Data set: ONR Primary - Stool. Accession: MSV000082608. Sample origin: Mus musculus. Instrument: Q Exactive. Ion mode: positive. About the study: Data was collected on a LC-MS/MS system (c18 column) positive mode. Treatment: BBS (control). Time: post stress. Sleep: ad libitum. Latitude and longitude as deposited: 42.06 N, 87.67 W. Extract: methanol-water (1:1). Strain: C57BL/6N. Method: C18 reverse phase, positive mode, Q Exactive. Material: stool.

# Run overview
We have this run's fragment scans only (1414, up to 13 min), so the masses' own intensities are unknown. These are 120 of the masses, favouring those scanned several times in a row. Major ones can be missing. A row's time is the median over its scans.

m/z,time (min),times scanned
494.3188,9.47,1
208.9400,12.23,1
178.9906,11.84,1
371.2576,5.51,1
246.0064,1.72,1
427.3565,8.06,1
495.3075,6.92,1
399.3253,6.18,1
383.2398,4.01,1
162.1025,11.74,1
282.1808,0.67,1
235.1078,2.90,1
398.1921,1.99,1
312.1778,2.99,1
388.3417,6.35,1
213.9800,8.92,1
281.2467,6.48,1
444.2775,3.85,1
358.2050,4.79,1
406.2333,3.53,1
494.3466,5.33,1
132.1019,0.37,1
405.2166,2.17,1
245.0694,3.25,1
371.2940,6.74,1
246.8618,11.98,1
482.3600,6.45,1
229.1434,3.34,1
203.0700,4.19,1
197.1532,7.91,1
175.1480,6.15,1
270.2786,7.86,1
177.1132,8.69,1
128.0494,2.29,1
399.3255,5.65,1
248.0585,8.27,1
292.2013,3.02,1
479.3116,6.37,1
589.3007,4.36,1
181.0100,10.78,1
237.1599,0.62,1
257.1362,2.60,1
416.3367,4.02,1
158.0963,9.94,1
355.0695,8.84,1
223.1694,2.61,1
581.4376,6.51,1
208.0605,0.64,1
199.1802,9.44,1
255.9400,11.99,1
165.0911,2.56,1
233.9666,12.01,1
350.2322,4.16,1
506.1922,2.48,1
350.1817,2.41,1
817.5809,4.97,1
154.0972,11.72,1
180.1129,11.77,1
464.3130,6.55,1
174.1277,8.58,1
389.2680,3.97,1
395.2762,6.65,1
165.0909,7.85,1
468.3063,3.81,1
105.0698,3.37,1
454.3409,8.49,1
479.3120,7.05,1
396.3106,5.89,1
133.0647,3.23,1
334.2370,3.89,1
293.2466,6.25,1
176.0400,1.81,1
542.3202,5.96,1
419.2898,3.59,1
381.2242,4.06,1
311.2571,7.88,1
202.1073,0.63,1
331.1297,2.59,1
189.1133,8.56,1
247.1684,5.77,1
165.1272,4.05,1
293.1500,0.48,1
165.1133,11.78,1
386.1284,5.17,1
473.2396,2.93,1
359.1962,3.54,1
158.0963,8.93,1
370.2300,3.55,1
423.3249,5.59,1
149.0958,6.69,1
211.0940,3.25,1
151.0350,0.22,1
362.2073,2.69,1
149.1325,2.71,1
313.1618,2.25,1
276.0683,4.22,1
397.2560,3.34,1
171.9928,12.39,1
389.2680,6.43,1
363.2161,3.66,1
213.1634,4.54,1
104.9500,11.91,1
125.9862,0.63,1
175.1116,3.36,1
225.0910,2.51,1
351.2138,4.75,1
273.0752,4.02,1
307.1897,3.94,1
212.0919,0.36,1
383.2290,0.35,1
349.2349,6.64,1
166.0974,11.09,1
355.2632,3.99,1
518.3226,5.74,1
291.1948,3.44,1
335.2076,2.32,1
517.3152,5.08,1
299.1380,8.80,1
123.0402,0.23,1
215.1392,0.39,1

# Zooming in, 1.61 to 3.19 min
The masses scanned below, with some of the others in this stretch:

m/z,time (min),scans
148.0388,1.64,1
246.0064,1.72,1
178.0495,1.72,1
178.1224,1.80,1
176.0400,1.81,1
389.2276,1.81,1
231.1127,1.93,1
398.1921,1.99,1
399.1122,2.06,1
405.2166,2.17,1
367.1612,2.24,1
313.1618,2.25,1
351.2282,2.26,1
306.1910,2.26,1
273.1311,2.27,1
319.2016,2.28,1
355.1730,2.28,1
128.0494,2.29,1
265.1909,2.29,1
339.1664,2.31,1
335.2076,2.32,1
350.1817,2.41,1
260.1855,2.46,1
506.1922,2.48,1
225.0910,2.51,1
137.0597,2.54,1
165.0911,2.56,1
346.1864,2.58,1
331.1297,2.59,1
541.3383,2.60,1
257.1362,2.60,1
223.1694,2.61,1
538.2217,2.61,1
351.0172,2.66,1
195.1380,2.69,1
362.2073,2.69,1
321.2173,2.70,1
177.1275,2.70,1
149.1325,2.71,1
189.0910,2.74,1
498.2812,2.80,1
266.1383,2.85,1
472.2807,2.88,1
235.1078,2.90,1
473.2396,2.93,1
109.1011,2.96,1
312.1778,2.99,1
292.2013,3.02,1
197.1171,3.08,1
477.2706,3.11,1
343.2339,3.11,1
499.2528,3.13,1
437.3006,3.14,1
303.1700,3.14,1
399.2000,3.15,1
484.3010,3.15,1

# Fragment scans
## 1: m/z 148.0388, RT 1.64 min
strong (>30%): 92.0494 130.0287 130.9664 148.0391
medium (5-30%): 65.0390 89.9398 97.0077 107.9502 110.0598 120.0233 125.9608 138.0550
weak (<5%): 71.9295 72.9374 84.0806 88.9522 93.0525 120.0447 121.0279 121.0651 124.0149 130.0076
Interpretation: Ion formula C8H6NO2+; adduct and structure open.
Chance of each structure for C8H7NO3 [M+H-H2O]+: Formylanthranilic acid, O=CNc1ccccc1C(=O)O 0.24; Isatinic acid, Nc1ccccc1C(=O)C(=O)O 0.03; something else 0.73

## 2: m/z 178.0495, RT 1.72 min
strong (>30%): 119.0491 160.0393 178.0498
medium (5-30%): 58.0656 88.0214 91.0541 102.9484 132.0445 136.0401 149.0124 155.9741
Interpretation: Assigned product ions: 160.0393 C9H6NO2+, 119.0491 C8H7O+, 91.0541 C7H7+. Ion formula C9H8NO3+; adduct and structure open.

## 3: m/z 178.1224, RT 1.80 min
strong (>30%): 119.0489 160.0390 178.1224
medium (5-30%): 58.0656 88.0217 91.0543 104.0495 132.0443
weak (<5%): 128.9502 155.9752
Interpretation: Likely formula C11H15NO ([M+H]+, ion C11H16NO+).

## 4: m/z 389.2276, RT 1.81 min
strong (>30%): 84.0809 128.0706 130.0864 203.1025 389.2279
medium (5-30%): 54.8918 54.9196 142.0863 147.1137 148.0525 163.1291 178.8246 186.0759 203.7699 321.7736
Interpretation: Likely formula C18H32N2O7 ([M+H]+, ion C18H33N2O7+). Class: Carboxylic acids and derivatives.

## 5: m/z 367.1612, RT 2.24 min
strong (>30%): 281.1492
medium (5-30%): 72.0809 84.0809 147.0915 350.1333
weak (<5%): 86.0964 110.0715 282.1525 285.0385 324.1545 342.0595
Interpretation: Tentative composition C16H23N4O6+. A better scan would help confirm this.

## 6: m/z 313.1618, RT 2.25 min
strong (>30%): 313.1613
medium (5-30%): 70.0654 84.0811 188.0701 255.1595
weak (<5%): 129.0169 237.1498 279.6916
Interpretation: Small ions: 84.0811 C5H10N+, 70.0654 C4H8N+. Possible markers: 84.0811 (lysine or pipecolate immonium), 70.0654 (proline immonium).

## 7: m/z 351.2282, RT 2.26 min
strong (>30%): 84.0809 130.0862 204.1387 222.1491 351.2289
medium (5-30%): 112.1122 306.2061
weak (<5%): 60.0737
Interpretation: Mass differences fit CH3NO to 306.2061. Small ions: 130.0862 C6H12NO2+, 112.1122 C7H14N+, 84.0809 C5H10N+. Possible markers: 84.0809 (lysine or pipecolate immonium). Candidate ion formulas, none certain: C19H31N2O4+, score 0.51. The first would be C19H30N2O4 as [M+H]+.

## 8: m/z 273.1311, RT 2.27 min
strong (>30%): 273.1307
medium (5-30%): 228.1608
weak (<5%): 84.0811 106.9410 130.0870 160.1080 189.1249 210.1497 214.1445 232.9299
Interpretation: Reads as inorganic or metal-containing ion. A better scan would help confirm this.

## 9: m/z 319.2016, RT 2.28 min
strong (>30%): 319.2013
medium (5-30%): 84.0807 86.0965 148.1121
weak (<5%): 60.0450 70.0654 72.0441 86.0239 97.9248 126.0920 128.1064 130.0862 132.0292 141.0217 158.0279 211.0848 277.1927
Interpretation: Tentative composition C18H27N2O3+. A better scan would help confirm this.

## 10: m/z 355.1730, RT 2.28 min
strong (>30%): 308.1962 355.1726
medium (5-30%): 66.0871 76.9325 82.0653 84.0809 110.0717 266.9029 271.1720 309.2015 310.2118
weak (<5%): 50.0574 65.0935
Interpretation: Small ions: 84.0809 C5H10N+, 82.0653 C5H8N+. Possible markers: 84.0809 (lysine or pipecolate immonium).

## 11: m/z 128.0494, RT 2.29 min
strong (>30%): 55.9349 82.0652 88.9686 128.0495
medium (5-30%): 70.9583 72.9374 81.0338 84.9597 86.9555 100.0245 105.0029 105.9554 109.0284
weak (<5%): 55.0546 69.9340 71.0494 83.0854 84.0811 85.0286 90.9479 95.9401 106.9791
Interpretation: Ion formula C9H6N+; adduct and structure open. Another ion of the same compound would help confirm this. Much of the strong signal is not assigned to this ion.

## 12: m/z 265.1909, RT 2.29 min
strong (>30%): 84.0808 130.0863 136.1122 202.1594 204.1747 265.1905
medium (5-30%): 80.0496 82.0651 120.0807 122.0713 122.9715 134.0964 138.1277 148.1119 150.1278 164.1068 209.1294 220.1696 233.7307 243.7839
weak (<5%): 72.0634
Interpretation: Mass differences fit CH3NO to 220.1696, C4H8 to 209.1294. Assigned product ions: 204.1747 C14H22N+, 202.1594 C14H20N+, 136.1122 C9H14N+, 84.0808 C5H10N+. Tentative composition C15H25N2O2+. Class: Carboxylic acids and derivatives.

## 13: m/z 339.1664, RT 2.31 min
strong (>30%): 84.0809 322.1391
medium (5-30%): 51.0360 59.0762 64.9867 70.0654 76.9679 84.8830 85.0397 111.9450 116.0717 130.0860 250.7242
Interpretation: Mass differences fit NH3 to 322.1391. Small ions: 130.0860 C6H12NO2+, 85.0397 C3H5N2O+, 84.0809 C5H10N+, 70.0654 C4H8N+. Possible markers: 84.0809 (lysine or pipecolate immonium). Candidate ion formulas, none certain: C15H23N4O5+, score 0.75. The first would be C15H22N4O5 as [M+H]+.

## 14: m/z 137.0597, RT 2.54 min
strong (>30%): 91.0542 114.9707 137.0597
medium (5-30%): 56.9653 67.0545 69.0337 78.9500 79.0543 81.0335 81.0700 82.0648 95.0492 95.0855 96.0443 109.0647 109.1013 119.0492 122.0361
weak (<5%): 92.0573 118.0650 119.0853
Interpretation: Mass differences fit H2O to 119.0492, CO to 109.0647, C2H2O to 95.0492, CH2O2 to 91.0542. Ion formula C8H9O2+; adduct and structure open.

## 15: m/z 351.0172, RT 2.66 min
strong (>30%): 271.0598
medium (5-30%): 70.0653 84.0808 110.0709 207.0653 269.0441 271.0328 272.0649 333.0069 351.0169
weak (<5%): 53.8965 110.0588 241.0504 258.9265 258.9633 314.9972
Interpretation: Mass differences fit H2O to 333.0069, SO3 to 271.0598. Small ions: 110.0709 C5H8N3+, 84.0808 C5H10N+, 70.0653 C4H8N+.

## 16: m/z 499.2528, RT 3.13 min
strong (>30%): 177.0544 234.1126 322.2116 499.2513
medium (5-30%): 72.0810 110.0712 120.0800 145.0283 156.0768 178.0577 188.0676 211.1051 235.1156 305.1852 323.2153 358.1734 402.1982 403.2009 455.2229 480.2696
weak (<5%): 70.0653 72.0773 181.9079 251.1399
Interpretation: Likely formula C24H36N4O6 ([M+Na]+, ion C24H36N4NaO6+).

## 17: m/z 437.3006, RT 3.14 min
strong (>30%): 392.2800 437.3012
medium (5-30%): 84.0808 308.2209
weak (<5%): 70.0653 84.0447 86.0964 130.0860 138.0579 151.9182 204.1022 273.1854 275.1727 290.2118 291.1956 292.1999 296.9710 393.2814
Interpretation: Mass differences fit CH3NO to 392.2800. Candidate ion formulas, none certain: C24H41N2O5+, score 0.77. Under C24H41N2O5+: fragments: 392.2800 C23H38NO4+, 308.2209 C18H30NO3+, 290.2118 C18H28NO2+, 204.1022 C12H14NO2+, 130.0860 C6H12NO2+, 84.0808 C5H10N+.

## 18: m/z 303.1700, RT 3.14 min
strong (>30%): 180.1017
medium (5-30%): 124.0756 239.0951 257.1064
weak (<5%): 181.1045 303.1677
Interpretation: Tentative composition C17H23N2O3+.

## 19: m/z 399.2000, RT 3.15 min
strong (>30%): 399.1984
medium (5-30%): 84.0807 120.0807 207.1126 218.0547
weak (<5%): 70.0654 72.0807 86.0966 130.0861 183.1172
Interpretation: Small ions: 130.0861 C6H12NO2+, 120.0807 C8H10N+, 86.0966 C5H12N+, 84.0807 C5H10N+, 70.0654 C4H8N+. Possible markers: 120.0807 (phenylalanine immonium), 86.0966 (leucine or isoleucine immonium), 84.0807 (lysine or pipecolate immonium).

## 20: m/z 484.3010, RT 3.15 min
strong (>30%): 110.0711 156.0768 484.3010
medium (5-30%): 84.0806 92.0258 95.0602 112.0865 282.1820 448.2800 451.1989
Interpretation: Tentative composition C24H42N3O7+.

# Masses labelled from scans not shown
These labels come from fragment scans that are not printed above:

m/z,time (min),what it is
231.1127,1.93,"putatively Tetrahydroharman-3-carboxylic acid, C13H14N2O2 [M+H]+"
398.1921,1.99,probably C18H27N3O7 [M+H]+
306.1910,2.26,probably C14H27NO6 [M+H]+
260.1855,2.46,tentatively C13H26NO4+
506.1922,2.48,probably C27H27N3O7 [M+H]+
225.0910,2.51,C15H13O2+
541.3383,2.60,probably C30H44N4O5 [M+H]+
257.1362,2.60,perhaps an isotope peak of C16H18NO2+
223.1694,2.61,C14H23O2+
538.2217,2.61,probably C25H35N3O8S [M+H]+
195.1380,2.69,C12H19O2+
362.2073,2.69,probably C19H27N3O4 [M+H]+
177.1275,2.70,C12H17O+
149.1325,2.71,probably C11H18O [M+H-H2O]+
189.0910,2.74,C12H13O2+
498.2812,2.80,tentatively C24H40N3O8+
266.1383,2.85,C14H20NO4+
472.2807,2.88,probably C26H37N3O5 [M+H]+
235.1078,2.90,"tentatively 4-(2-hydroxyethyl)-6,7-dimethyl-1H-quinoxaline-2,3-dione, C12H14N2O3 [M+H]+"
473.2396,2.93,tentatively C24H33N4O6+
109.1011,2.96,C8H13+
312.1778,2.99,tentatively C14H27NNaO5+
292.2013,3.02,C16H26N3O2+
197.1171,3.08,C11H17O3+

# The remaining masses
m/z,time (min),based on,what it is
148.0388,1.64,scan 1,C8H6NO2+
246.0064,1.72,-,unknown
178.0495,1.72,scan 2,C9H8NO3+
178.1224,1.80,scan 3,probably C11H15NO [M+H]+
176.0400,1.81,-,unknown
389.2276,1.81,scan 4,probably C18H32N2O7 [M+H]+
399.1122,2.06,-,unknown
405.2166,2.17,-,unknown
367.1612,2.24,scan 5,tentatively C16H23N4O6+
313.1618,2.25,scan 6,unknown
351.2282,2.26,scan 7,unknown
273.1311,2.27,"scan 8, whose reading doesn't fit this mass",unknown
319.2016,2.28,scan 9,tentatively C18H27N2O3+
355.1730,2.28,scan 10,unknown
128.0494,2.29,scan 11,probably C9H6N+ (the spectrum may be mixed)
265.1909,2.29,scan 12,tentatively C15H25N2O2+
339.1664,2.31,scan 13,unknown
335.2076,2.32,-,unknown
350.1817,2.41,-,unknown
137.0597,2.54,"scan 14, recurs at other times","C8H9O2+ (perhaps background, or a peak's tail)"
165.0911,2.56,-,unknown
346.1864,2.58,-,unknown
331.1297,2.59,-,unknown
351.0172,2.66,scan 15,unknown
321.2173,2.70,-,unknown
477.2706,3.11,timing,probably [M+H]+ of the molecule that gives 499.2528 (C24H36N4O6)
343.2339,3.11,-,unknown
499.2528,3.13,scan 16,probably C24H36N4O6 [M+Na]+
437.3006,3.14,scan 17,unknown
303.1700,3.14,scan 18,tentatively C17H23N2O3+
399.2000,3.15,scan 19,unknown
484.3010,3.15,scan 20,tentatively C24H42N3O7+

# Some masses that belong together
- At 3.13 min, 2 masses probably come from one molecule, C24H36N4O6: 499.2528 [M+Na]+ and 477.2706 [M+H]+.